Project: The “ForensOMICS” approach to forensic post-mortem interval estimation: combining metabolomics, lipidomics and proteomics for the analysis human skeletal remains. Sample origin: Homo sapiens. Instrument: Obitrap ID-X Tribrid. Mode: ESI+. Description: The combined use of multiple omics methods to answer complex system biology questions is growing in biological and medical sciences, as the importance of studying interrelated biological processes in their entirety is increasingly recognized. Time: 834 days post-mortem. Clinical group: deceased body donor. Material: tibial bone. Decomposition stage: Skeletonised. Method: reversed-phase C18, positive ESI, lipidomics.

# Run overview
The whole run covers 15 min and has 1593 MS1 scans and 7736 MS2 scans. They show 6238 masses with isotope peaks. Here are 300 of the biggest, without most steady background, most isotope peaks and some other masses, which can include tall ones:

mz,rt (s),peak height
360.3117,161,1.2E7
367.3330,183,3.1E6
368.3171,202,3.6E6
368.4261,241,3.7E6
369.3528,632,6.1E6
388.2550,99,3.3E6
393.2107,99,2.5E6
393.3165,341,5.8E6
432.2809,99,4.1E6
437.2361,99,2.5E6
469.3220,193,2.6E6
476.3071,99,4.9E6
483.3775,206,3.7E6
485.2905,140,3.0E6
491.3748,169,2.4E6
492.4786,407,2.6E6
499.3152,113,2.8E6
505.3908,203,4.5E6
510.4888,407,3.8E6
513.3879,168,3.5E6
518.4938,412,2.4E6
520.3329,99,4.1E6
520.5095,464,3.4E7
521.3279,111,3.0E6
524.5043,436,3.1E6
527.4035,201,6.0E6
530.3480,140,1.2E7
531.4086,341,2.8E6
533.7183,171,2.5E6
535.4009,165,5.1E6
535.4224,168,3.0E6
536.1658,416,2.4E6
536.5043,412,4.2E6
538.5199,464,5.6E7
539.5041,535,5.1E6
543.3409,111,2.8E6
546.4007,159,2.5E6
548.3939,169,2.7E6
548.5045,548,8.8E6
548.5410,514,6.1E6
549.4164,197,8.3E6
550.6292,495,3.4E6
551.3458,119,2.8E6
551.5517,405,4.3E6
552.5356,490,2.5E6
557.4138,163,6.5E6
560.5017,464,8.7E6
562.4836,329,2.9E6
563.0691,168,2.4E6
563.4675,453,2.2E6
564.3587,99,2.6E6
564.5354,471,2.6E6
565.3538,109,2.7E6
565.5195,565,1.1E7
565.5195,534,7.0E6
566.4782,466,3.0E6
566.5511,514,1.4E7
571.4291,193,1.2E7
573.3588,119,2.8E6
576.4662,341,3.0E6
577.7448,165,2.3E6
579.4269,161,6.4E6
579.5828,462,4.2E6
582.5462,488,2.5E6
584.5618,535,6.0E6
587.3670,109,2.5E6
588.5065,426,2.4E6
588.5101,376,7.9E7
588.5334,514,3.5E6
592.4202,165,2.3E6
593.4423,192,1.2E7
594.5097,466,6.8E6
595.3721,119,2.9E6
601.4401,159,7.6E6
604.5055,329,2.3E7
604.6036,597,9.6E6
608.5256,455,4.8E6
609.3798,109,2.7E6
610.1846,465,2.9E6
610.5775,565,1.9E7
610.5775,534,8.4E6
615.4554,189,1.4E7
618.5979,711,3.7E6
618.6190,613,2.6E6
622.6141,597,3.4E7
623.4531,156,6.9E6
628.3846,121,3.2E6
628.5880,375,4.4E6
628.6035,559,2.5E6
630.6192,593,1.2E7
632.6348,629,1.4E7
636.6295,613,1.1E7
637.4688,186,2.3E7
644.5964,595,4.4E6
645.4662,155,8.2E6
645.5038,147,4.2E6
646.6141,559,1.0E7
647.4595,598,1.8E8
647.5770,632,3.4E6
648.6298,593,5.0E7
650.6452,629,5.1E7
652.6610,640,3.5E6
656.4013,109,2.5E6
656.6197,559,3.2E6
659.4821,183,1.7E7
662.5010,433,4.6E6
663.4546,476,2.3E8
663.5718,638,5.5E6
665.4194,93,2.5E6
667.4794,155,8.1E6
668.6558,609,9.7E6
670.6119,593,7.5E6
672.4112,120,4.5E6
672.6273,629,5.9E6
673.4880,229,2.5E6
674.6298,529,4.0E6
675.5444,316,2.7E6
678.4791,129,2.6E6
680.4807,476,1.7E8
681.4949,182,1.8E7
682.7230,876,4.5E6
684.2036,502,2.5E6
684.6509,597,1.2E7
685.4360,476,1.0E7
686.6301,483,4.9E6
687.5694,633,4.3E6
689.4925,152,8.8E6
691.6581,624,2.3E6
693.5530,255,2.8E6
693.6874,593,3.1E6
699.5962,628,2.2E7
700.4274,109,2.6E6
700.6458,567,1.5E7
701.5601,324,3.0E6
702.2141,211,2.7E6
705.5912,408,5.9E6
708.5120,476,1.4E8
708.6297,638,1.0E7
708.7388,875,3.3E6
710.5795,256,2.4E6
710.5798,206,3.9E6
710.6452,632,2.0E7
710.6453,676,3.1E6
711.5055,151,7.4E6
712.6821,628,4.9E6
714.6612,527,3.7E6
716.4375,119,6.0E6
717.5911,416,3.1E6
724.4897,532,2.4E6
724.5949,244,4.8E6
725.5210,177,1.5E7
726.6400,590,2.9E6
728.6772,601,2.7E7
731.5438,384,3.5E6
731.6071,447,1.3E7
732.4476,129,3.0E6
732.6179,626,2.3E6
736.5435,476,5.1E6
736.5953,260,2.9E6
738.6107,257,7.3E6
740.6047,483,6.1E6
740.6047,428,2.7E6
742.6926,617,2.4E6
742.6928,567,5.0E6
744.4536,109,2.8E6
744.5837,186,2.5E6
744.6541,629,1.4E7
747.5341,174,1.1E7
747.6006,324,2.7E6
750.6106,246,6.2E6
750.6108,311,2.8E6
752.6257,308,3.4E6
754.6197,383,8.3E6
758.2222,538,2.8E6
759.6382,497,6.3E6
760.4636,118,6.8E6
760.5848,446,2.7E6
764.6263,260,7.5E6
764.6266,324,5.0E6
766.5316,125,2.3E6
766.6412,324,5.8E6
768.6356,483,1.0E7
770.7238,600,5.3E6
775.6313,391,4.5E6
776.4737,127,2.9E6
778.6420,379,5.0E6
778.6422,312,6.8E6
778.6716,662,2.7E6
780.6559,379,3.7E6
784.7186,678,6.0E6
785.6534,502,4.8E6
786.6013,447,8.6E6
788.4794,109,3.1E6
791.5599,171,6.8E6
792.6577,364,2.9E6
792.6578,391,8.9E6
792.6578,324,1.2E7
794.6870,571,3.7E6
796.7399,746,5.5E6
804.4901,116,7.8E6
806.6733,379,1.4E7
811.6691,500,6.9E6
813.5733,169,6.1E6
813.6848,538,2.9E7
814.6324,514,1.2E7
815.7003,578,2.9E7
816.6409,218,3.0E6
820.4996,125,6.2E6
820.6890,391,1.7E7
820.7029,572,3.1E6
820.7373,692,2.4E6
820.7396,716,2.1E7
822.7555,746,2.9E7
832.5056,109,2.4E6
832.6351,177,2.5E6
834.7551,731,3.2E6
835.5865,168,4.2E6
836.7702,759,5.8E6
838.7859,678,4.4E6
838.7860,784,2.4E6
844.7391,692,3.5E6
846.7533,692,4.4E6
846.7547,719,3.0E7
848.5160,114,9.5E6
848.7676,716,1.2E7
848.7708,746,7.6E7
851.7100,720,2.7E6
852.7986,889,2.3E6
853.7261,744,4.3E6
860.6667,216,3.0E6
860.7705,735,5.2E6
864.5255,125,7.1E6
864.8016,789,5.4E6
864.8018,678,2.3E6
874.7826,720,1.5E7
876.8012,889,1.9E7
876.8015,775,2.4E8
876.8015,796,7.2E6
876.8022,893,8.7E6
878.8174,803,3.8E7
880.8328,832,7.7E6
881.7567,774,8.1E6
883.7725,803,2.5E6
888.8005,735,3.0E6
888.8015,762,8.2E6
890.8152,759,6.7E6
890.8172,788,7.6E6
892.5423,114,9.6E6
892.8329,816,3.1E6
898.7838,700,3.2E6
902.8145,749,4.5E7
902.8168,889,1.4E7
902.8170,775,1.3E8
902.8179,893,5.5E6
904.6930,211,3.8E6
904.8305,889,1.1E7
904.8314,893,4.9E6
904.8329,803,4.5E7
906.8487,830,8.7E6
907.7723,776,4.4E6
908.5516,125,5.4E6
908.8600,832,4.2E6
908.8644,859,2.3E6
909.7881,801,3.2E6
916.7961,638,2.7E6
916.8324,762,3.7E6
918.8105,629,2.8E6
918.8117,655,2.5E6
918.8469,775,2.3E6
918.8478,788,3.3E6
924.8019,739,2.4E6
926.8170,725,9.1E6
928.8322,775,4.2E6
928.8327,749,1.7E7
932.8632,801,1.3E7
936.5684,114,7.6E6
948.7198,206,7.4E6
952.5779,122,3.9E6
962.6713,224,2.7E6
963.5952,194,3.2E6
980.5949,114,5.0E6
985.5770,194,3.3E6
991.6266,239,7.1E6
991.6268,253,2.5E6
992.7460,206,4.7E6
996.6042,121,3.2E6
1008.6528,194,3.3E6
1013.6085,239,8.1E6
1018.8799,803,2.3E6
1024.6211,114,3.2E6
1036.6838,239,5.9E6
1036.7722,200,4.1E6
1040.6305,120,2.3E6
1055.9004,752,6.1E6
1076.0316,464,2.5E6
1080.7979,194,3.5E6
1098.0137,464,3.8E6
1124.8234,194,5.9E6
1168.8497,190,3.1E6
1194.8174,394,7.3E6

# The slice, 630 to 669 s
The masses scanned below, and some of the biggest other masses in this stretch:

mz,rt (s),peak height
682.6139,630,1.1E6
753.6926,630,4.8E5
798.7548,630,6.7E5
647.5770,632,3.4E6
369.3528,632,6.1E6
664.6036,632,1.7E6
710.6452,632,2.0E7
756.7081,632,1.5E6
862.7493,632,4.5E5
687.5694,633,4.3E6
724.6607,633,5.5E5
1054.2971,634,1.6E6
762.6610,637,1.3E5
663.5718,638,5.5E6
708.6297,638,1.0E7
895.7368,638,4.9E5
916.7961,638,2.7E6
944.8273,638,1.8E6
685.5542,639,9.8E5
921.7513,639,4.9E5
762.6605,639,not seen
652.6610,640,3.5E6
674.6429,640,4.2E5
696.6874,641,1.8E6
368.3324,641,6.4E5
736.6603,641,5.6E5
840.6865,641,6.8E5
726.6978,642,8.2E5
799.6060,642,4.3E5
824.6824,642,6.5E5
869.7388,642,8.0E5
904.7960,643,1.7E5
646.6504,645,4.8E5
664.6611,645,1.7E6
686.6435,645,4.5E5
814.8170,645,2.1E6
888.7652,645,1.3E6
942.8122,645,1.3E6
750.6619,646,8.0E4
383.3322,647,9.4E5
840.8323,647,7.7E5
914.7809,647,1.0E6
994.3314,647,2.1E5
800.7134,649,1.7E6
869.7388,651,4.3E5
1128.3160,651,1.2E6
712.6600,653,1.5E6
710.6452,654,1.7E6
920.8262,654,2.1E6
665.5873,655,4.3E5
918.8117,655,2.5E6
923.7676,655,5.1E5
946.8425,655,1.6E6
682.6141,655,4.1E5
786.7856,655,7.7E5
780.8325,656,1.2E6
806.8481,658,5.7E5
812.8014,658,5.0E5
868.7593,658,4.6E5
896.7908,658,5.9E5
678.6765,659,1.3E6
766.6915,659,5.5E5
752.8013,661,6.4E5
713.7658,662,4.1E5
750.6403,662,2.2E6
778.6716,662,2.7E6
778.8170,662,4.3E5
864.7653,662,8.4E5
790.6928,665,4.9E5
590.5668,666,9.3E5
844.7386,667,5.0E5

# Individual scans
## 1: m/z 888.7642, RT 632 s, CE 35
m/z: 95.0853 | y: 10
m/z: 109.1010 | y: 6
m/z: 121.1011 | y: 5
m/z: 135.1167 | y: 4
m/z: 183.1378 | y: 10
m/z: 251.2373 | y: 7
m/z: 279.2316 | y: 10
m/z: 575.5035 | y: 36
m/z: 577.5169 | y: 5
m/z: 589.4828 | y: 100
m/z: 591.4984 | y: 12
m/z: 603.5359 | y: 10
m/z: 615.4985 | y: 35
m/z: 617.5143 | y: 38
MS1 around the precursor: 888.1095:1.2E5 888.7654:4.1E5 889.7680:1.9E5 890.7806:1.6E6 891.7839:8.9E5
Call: [M+NH4]+ of C55H98O7. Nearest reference: TG 52:4;O; the fit is partial.
Peaks: 617.5143: C39H69O5+; 615.4985: C39H67O5+; 591.4984: C37H67O5+; 589.4828: C37H65O5+; 575.5035: C37H67O4+; 279.2316: C18H31O2+

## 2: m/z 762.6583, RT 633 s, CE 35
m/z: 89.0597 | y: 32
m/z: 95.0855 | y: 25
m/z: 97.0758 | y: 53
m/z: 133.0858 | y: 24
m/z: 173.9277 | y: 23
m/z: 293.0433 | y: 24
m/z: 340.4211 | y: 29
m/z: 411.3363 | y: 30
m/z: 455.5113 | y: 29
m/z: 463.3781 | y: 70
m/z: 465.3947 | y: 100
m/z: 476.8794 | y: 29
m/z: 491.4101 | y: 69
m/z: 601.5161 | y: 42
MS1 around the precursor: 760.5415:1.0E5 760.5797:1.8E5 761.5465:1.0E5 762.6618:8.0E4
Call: [M+NH4]+ of TG 44:3, C47H84O6 (rule-based lipid annotation).
Peaks: 491.4101: C31H55O4+; 465.3947: C29H53O4+; 463.3781: C29H51O4+; 95.0855: C7H11+

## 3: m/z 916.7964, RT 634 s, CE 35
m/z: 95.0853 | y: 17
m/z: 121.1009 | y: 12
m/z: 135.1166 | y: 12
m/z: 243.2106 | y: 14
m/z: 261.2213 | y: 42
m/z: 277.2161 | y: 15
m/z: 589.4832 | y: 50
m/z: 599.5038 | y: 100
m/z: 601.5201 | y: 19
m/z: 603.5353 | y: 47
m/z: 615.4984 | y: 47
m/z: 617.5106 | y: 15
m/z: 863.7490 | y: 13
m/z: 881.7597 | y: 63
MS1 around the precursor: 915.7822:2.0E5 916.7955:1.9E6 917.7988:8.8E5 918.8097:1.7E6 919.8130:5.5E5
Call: C57H102O7, [M+NH4]+: TG 54:4;O or an isomer (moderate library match).
Peaks: 881.7597: C57H101O6+; 863.7490: C57H99O5+; 601.5201: C39H69O4+; 599.5038: C39H67O4+; 589.4832: C37H65O5+; 261.2213: C18H29O+; 243.2106: C18H27+; 135.1166: C10H15+

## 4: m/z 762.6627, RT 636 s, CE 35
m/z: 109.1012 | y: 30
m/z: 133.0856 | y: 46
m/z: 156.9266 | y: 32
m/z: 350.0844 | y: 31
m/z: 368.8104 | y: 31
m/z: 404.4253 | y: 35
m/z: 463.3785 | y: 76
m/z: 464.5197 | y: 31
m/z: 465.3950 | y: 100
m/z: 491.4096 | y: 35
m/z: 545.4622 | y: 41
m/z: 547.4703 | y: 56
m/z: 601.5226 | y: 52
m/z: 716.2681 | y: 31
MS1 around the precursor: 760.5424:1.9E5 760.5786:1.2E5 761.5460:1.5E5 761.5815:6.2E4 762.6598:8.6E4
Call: Tentative composition C47H88NO6+. Confidence 0.80. Class: Glycerolipids.
Peaks: 547.4703: C35H63O4+; 491.4096: C31H55O4+; 465.3950: C29H53O4+; 464.5197: C32H66N+; 463.3785: C29H51O4+; 404.4253: C28H54N+; 109.1012: C8H13+

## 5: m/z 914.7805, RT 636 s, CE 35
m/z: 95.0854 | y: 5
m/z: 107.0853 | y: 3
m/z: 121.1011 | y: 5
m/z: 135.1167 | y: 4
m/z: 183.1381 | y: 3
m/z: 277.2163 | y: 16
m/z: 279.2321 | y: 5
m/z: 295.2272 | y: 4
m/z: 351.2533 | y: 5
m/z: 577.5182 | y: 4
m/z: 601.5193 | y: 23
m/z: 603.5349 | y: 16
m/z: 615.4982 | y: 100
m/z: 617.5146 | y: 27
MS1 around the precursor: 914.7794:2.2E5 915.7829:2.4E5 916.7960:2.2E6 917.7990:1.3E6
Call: Tentative composition C57H104NO7+.
Peaks: 617.5146: C39H69O5+; 615.4982: C39H67O5+; 603.5349: C39H71O4+; 601.5193: C39H69O4+; 577.5182: C37H69O4+; 351.2533: C21H35O4+; 279.2321: C18H31O2+; 277.2163: C18H29O2+; 121.1011: C9H13+; 95.0854: C7H11+

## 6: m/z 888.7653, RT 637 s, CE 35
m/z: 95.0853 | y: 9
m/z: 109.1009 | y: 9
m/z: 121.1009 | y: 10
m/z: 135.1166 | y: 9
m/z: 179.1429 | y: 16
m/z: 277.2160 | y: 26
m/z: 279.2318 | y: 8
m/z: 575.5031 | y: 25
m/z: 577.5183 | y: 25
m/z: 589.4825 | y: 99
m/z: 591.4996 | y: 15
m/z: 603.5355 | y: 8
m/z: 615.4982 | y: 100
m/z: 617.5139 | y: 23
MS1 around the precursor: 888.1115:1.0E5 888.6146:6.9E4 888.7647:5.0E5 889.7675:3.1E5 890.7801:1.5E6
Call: Likely formula C55H98O7 ([M+NH4]+, ion C55H102NO7+). Confidence 0.93. Class: Glycerolipids.
Peaks: 617.5139: C39H69O5+; 615.4982: C39H67O5+; 603.5355: C39H71O4+; 591.4996: C37H67O5+; 589.4825: C37H65O5+; 577.5183: C37H69O4+; 575.5031: C37H67O4+; 279.2318: C18H31O2+; 277.2160: C18H29O2+; 179.1429: C12H19O+; 135.1166: C10H15+; 121.1009: C9H13+; 109.1009: C8H13+; 95.0853: C7H11+

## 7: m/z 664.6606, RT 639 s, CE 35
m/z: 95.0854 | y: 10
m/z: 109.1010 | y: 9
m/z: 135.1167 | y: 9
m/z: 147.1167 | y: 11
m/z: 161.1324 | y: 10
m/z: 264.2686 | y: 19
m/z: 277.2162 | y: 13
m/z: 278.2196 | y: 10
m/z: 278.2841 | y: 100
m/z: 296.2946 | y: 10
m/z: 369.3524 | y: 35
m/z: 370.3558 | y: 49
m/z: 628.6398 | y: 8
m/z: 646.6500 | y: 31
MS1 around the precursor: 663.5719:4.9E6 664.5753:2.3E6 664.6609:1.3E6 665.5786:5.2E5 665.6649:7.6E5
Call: Likely formula C43H85NO3 ([M+H]+, ion C43H86NO3+). Confidence 0.92.
Peaks: 646.6500: C43H84NO2+; 628.6398: C43H82NO+; 296.2946: C19H38NO+; 278.2841: C19H36N+; 277.2162: C18H29O2+; 264.2686: C18H34N+; 161.1324: C12H17+; 147.1167: C11H15+; 135.1167: C10H15+; 109.1010: C8H13+; 95.0854: C7H11+

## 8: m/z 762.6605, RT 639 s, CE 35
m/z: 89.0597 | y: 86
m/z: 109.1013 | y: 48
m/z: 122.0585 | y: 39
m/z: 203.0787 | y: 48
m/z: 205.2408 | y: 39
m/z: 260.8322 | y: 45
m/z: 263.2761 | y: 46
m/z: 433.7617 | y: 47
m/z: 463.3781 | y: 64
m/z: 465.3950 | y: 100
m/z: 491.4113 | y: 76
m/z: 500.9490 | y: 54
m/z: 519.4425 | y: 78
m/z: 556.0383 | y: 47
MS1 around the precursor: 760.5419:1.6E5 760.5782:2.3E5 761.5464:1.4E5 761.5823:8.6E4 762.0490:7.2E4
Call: Ion formula C47H88NO6+; adduct and structure open. Confidence 1.00. Class: Glycerolipids.
Peaks: 519.4425: C33H59O4+; 465.3950: C29H53O4+; 463.3781: C29H51O4+; 109.1013: C8H13+

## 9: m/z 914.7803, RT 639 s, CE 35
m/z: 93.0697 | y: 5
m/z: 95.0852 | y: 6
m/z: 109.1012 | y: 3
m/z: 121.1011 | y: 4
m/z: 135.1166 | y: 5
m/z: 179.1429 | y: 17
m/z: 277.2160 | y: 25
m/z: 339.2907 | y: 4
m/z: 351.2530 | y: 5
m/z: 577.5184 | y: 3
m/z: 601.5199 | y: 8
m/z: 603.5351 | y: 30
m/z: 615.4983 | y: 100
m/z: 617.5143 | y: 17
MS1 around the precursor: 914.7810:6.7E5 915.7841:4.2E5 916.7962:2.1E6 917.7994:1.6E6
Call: Tentative composition C57H104NO7+.
Peaks: 617.5143: C39H69O5+; 615.4983: C39H67O5+; 603.5351: C39H71O4+; 601.5199: C39H69O4+; 351.2530: C21H35O4+; 277.2160: C18H29O2+; 179.1429: C12H19O+; 135.1166: C10H15+; 121.1011: C9H13+; 95.0852: C7H11+; 93.0697: C7H9+

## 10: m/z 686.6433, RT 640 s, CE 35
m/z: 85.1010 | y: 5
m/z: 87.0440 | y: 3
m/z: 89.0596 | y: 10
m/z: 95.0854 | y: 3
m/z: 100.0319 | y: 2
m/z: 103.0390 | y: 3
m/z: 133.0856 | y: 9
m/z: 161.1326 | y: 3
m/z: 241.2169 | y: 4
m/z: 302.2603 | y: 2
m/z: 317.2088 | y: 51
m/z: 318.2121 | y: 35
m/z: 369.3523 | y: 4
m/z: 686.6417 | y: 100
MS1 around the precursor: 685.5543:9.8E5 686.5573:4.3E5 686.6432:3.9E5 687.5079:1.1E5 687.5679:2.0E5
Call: Appears at about the same time as scan 7, and together they fit one molecule, C43H85NO3, as [M+H]+ there and [M+Na]+ here. A weak lead: Cer 43:1;O2, C43H85NO3, [M+Na]+. Another ion of the same compound would help confirm this. Confidence 0.54. The spectrum may be mixed.
Peaks: 686.6417: precursor; 369.3523: C27H45+; 241.2169: C15H29O2+; 161.1326: C12H17+; 103.0390: C4H7O3+; 95.0854: C7H11+; 87.0440: C4H7O2+; 85.1010: C6H13+

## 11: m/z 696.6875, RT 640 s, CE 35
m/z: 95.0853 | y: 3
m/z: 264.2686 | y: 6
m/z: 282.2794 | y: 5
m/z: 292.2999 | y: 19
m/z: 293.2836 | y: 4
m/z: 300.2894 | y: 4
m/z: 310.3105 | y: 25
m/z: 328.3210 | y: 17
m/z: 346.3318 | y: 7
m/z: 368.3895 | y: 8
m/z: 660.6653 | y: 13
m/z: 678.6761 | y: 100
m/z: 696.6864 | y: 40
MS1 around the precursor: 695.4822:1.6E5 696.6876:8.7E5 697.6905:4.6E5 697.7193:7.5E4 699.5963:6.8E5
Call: A weak lead: Cer 44:0;O3, C44H89NO4, [M+H]+. Confidence 0.59.
Peaks: 696.6864: precursor; 678.6761: C44H88NO3+; 660.6653: C44H86NO2+; 368.3895: C24H50NO+; 346.3318: C20H44NO3+; 328.3210: C20H42NO2+; 310.3105: C20H40NO+; 300.2894: C18H38NO2+; 293.2836: C20H37O+; 292.2999: C20H38N+; 282.2794: C18H36NO+; 264.2686: C18H34N+

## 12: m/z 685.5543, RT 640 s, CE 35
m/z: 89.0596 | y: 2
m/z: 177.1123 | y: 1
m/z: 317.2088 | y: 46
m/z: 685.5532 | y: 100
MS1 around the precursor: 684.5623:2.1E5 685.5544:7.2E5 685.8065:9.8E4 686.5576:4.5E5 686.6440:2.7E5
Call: Likely formula C45H74O3 ([M+Na]+, ion C45H74NaO3+). Confidence 0.77. Class: Steroids and steroid derivatives.
Peaks: 685.5532: precursor; 317.2088: C18H30NaO3+

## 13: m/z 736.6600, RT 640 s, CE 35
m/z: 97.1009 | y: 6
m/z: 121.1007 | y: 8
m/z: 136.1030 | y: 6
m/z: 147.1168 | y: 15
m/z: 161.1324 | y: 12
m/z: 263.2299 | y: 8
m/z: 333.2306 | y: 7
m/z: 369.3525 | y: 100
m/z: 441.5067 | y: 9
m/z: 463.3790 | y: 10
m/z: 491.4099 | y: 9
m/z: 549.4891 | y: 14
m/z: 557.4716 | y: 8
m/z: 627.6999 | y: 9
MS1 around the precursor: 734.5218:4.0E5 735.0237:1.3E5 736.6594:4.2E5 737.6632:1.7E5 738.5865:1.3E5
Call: Likely formula C49H82O3 ([M+NH4]+, ion C49H86NO3+). Confidence 0.71.
Peaks: 549.4891: C38H63NO+•; 369.3525: C27H45+; 161.1324: C12H17+; 147.1168: C11H15+; 121.1007: C9H13+; 97.1009: C7H13+

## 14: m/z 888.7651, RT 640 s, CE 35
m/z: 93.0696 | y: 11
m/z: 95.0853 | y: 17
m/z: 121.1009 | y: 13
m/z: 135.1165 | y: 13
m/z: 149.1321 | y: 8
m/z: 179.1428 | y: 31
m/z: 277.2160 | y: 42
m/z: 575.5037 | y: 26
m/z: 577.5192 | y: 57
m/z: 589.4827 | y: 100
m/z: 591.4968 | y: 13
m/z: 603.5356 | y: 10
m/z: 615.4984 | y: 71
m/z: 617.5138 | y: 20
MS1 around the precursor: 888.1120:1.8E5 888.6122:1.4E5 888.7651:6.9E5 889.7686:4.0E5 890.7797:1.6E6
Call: Likely formula C55H98O7 ([M+NH4]+, ion C55H102NO7+). Confidence 0.99. Class: Glycerolipids.
Peaks: 617.5138: C39H69O5+; 615.4984: C39H67O5+; 603.5356: C39H71O4+; 591.4968: C37H67O5+; 589.4827: C37H65O5+; 577.5192: C37H69O4+; 575.5037: C37H67O4+; 277.2160: C18H29O2+; 179.1428: C12H19O+; 149.1321: C11H17+; 135.1165: C10H15+; 121.1009: C9H13+; 95.0853: C7H11+; 93.0696: C7H9+

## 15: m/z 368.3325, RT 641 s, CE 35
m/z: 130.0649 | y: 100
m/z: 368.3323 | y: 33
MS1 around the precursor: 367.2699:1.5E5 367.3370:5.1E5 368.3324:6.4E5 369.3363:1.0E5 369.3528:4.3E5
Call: Tentative formulas, best first: C26H42N+ 0.62. Small ions: 130.0649 C9H8N+. Often a marker: 130.0649 (indole methylene); isomers are possible.

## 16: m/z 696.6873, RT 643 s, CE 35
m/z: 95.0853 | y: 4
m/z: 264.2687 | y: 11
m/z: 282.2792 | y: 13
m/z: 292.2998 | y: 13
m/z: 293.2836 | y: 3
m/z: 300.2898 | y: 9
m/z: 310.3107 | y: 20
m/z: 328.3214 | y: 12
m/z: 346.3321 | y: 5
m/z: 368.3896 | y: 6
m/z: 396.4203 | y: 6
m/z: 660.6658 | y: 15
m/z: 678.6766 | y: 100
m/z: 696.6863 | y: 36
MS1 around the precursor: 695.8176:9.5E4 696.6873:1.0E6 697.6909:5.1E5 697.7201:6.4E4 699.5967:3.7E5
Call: Likely formula C44H89NO4 ([M+H]+, ion C44H90NO4+). Confidence 0.98.
Peaks: 696.6863: precursor; 678.6766: C44H88NO3+; 660.6658: C44H86NO2+; 396.4203: C26H54NO+; 368.3896: C24H50NO+; 346.3321: C20H44NO3+; 328.3214: C20H42NO2+; 310.3107: C20H40NO+; 300.2898: C18H38NO2+; 292.2998: C20H38N+; 282.2792: C18H36NO+; 264.2687: C18H34N+

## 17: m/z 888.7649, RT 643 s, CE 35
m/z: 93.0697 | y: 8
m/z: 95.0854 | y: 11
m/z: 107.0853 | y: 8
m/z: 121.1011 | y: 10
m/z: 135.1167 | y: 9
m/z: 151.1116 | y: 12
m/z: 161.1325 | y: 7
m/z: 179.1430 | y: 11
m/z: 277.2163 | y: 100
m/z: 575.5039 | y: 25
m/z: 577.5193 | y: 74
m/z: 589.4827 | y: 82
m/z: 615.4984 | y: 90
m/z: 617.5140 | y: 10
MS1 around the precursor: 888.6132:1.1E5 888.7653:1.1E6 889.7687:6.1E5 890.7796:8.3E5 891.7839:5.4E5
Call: Likely formula C55H98O7 ([M+NH4]+, ion C55H102NO7+). Confidence 1.00. Class: Glycerolipids.
Peaks: 617.5140: C39H69O5+; 615.4984: C39H67O5+; 589.4827: C37H65O5+; 577.5193: C37H69O4+; 575.5039: C37H67O4+; 277.2163: C18H29O2+; 179.1430: C12H19O+; 161.1325: C12H17+; 151.1116: C10H15O+; 135.1167: C10H15+; 121.1011: C9H13+; 107.0853: C8H11+; 95.0854: C7H11+; 93.0697: C7H9+

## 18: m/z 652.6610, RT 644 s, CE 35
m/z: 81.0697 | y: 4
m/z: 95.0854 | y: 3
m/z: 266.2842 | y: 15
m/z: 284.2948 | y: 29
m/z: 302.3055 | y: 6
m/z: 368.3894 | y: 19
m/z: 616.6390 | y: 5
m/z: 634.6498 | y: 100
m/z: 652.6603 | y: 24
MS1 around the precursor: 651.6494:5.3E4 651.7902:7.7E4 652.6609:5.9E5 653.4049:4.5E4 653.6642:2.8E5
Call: C42H85NO3, seen as [M+H]+: Cer 42:0;O2. Sum composition; the individual chains are not resolved.
Peaks: 652.6603: precursor; 634.6498: C42H84NO2+; 616.6390: C42H82NO+; 368.3894: C24H50NO+; 302.3055: C18H40NO2+; 284.2948: C18H38NO+; 266.2842: C18H36N+; 95.0854: C7H11+

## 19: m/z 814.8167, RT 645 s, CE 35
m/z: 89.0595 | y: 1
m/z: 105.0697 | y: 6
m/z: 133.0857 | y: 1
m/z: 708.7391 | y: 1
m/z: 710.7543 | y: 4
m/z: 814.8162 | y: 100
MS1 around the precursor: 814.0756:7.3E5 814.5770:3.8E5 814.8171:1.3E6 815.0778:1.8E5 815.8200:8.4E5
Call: Small ions: 105.0697 C8H9+, 89.0595 C4H9O2+. Often a marker: 89.0595 (polyethylene glycol unit); isomers are possible.

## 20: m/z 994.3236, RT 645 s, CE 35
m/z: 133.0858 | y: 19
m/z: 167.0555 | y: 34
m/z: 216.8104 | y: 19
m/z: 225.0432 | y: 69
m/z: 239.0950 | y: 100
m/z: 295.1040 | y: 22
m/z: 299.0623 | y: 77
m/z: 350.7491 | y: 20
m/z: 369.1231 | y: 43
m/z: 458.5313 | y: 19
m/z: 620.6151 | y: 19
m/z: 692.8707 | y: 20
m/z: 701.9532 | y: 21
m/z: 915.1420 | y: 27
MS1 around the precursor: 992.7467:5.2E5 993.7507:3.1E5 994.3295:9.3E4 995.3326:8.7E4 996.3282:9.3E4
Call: No annotation. The spectrum may be mixed.

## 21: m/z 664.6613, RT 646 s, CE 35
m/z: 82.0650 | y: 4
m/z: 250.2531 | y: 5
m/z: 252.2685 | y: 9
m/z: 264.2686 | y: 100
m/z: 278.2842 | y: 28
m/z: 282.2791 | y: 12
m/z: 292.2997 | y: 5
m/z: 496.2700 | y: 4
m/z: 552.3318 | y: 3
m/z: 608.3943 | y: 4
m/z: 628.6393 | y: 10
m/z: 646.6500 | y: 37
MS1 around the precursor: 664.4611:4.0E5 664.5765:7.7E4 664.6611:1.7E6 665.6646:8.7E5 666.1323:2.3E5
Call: Appears at about the same time as scan 10, and the two masses fit one molecule, C43H85NO3, as [M+Na]+ there and [M+H]+ here. ceramide; Cer 18:1;O2/25:0; C43H85NO3; [M+H]+. Double-bond positions are not determined.
Peaks: 646.6500: C43H84NO2+; 628.6393: C43H82NO+; 292.2997: C20H38N+; 282.2791: C18H36NO+; 278.2842: C19H36N+; 264.2686: C18H34N+; 252.2685: C17H34N+; 250.2531: C17H32N+

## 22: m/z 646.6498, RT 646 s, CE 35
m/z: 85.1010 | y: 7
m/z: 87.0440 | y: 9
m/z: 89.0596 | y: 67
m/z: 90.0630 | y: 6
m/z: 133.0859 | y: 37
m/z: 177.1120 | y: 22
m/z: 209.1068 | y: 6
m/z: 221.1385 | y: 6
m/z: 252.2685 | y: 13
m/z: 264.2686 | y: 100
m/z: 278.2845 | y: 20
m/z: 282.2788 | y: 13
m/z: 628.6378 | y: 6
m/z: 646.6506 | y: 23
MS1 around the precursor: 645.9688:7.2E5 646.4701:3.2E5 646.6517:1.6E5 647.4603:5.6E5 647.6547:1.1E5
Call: Comes out with scan 21, and together they fit one molecule, C43H85NO3, as [M+H]+ there and [M+H-H2O]+ here. So this ion is probably C43H84NO2+.
Peaks: 646.6506: precursor; 628.6378: C43H82NO+; 282.2788: C18H36NO+; 278.2845: C19H36N+; 264.2686: C18H34N+; 252.2685: C17H34N+; 87.0440: C4H7O2+; 85.1010: C6H13+

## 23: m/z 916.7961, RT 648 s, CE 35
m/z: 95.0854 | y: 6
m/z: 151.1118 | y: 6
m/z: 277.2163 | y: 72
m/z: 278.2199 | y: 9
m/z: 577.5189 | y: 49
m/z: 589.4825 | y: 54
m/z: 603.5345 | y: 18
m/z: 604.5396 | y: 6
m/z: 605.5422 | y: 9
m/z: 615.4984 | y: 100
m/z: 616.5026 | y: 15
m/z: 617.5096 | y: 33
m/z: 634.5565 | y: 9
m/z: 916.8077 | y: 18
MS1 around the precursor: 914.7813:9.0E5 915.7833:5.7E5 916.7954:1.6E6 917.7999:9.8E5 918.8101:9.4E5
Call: Tentative composition C57H106NO7+.
Peaks: 615.4984: C39H67O5+; 603.5345: C39H71O4+; 589.4825: C37H65O5+; 577.5189: C37H69O4+; 277.2163: C18H29O2+; 151.1118: C10H15O+; 95.0854: C7H11+

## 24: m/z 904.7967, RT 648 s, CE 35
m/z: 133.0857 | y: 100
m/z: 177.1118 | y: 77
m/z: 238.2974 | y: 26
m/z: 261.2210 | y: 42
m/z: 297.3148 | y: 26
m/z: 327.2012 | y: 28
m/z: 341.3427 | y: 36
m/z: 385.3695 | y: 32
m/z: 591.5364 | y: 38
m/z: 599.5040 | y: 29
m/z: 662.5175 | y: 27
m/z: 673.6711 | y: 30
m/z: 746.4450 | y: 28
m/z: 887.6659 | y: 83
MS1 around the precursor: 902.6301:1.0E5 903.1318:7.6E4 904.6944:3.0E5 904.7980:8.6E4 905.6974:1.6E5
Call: Tentative composition C56H106NO7+. A better scan would help confirm this. The spectrum may be mixed.

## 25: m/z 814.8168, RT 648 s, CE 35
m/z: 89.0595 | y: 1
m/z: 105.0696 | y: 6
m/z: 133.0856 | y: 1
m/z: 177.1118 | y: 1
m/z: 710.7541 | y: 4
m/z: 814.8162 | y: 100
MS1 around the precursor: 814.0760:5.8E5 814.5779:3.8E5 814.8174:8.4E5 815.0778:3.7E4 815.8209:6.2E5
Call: Small ions: 105.0696 C8H9+, 89.0595 C4H9O2+. Often a marker: 89.0595 (polyethylene glycol unit); isomers are possible.

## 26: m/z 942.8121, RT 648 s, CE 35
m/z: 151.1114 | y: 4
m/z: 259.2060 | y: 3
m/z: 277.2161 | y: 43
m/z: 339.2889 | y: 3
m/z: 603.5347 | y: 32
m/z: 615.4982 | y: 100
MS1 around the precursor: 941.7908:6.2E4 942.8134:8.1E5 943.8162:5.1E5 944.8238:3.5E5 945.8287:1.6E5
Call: Tentative composition C59H108NO7+.
Peaks: 615.4982: C39H67O5+; 603.5347: C39H71O4+; 277.2161: C18H29O2+

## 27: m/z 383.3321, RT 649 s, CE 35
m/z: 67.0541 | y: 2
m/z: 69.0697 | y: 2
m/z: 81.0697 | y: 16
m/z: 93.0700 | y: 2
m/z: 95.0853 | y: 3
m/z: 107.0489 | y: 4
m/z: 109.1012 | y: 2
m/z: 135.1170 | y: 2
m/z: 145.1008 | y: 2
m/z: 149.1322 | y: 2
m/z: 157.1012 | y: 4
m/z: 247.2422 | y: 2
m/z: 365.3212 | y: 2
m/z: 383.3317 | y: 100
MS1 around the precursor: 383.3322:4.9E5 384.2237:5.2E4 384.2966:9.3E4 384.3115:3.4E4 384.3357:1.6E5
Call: Ion formula C27H43O+; adduct and structure open. Confidence 1.00. Class: Steroids and steroid derivatives.
Peaks: 383.3317: precursor; 365.3212: C27H41+; 247.2422: C18H31+; 157.1012: C12H13+; 149.1322: C11H17+; 145.1008: C11H13+; 135.1170: C10H15+; 109.1012: C8H13+; 107.0489: C7H7O+; 95.0853: C7H11+; 93.0700: C7H9+; 81.0697: C6H9+; 69.0697: C5H9+; 67.0541: C5H7+

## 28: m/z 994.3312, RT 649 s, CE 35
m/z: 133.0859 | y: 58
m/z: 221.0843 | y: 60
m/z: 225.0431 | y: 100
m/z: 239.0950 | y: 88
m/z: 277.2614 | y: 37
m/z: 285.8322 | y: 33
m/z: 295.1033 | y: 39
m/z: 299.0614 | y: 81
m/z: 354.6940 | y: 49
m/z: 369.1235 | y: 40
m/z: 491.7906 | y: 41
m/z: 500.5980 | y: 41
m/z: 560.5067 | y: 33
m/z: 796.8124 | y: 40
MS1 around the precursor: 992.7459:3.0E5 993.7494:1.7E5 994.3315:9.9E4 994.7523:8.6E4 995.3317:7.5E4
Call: Reads as siloxane background ion. A better scan would help confirm this. Confidence 0.93. The spectrum may be mixed.

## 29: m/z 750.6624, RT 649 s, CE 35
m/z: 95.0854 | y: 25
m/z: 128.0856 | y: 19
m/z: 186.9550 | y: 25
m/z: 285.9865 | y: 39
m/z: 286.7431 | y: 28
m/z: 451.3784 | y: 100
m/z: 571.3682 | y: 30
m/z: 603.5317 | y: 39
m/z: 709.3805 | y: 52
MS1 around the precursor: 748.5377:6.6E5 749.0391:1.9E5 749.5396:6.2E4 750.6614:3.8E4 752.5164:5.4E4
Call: triacylglycerol; TG 43:2; C46H84O6; [M+NH4]+.
Peaks: 451.3784: C28H51O4+; 95.0854: C7H11+

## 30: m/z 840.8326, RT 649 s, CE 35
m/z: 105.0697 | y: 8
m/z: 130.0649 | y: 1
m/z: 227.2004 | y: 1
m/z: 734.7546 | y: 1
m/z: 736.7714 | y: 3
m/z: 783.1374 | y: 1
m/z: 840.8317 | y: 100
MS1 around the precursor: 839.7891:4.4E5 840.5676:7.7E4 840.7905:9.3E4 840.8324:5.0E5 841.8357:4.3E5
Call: Small ions: 130.0649 C9H8N+, 105.0697 C8H9+.

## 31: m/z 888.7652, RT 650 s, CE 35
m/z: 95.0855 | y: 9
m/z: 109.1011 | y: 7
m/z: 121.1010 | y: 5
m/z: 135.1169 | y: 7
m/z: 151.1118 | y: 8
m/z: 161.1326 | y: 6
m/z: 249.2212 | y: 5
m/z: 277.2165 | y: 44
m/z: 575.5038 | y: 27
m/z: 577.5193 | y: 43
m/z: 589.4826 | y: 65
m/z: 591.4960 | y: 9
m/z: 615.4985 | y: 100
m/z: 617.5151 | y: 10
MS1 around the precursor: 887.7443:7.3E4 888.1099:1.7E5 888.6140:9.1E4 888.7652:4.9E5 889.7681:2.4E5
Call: Likely formula C55H98O7 ([M+NH4]+, ion C55H102NO7+). Confidence 0.99.
Peaks: 617.5151: C39H69O5+; 615.4985: C39H67O5+; 591.4960: C37H67O5+; 589.4826: C37H65O5+; 577.5193: C37H69O4+; 575.5038: C37H67O4+; 277.2165: C18H29O2+; 249.2212: C17H29O+; 161.1326: C12H17+; 151.1118: C10H15O+; 135.1169: C10H15+; 121.1010: C9H13+; 109.1011: C8H13+; 95.0855: C7H11+

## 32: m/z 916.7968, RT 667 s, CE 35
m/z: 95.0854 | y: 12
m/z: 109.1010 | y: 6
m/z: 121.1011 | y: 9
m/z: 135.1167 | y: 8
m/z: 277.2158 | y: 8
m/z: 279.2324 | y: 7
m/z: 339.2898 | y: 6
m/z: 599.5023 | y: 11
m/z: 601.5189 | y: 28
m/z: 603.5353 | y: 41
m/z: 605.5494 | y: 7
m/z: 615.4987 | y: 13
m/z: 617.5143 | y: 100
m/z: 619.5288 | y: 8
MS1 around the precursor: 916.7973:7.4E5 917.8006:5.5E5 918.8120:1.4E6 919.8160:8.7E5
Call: Ion formula C57H106NO7+; adduct and structure open. Confidence 0.98. Class: Glycerolipids.
Peaks: 619.5288: C39H71O5+; 617.5143: C39H69O5+; 615.4987: C39H67O5+; 605.5494: C39H73O4+; 603.5353: C39H71O4+; 601.5189: C39H69O4+; 599.5023: C39H67O4+; 339.2898: C21H39O3+; 279.2324: C18H31O2+; 277.2158: C18H29O2+; 135.1167: C10H15+; 121.1011: C9H13+; 109.1010: C8H13+; 95.0854: C7H11+

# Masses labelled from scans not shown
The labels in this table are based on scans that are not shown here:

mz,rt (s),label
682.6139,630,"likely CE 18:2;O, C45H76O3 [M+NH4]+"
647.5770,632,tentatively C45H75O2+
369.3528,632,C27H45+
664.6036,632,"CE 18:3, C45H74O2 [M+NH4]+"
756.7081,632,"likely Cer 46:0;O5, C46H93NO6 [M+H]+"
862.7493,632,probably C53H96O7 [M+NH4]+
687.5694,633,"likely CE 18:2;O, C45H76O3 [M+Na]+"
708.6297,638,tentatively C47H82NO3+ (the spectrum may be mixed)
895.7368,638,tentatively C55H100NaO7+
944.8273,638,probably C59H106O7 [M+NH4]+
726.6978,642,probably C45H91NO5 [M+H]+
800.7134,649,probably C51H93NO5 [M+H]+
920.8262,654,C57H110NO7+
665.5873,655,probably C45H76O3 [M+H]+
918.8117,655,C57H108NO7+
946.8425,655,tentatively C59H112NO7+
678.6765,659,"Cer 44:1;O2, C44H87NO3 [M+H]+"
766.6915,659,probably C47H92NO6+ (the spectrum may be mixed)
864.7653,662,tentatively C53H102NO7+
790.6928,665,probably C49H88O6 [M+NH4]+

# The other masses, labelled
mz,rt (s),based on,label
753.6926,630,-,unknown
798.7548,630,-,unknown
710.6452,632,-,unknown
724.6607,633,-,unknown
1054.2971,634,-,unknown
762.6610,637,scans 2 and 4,"TG 44:3, C47H84O6 [M+NH4]+"
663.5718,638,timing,probably [M+H]+ of the molecule that gives 685.5542 (C45H74O3)
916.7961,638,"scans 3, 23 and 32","tentatively TG 54:4;O or an isomer, C57H102O7 [M+NH4]+"
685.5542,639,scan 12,probably C45H74O3 [M+Na]+
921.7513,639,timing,probably [M+Na]+ of the molecule that gives 916.7961 (tentatively TG 54:4;O or an isomer)
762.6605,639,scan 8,"C47H88NO6+ (not in the survey scan, so doubtful)"
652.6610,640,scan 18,"putatively Cer 42:0;O2, C42H85NO3 [M+H]+"
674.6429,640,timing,probably [M+Na]+ of the molecule that gives 652.6610 (putatively Cer 42:0;O2)
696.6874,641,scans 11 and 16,"tentatively Cer 44:0;O3, C44H89NO4 [M+H]+"
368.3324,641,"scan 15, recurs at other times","unknown (perhaps background, or a peak's tail)"
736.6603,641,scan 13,probably C49H82O3 [M+NH4]+
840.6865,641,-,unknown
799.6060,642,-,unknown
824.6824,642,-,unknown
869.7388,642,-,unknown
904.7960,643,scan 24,tentatively C56H106NO7+ (the spectrum may be mixed)
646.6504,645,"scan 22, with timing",probably [M+H-H2O]+ of the molecule that gives 664.6611 (Cer 18:1;O2/25:0)
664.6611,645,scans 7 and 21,"Cer 18:1;O2/25:0, C43H85NO3 [M+H]+"
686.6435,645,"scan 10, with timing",probably [M+Na]+ of the molecule that gives 664.6611 (Cer 18:1;O2/25:0)
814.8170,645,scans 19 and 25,unknown
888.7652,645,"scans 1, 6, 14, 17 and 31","tentatively TG 52:4;O or an isomer, C55H98O7 [M+NH4]+"
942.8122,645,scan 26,tentatively C59H108NO7+
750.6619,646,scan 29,"TG 43:2, C46H84O6 [M+NH4]+"
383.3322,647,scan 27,C27H43O+
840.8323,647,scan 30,unknown
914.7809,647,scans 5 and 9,tentatively C57H104NO7+
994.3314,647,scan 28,probably a siloxane background ion
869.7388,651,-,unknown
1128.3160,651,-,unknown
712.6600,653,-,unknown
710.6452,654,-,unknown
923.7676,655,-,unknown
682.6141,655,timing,probably [M+NH4]+ of the molecule that gives 665.5873 (C45H76O3)
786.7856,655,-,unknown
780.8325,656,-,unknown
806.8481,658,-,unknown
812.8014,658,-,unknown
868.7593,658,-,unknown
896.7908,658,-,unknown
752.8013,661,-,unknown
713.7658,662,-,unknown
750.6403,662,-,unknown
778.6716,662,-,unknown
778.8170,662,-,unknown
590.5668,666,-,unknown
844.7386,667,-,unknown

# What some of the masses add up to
- At 638 s, 2 masses probably come from one molecule, tentatively TG 54:4;O or an isomer (C57H102O7): 916.7961 [M+NH4]+ and 921.7513 [M+Na]+.
- At 639 s, 2 masses probably come from one molecule, C45H74O3: 685.5542 [M+Na]+ and 663.5718 [M+H]+.
- At 640 s, 2 masses probably come from one molecule, putatively Cer 42:0;O2 (C42H85NO3): 652.6610 [M+H]+ and 674.6429 [M+Na]+.
- At 645 s, 3 masses probably come from one molecule, Cer 18:1;O2/25:0 (C43H85NO3): 664.6611 [M+H]+, 686.6435 [M+Na]+ and 646.6504 [M+H-H2O]+.
- At 655 s, 2 masses probably come from one molecule, C45H76O3: 665.5873 [M+H]+ and 682.6141 [M+NH4]+.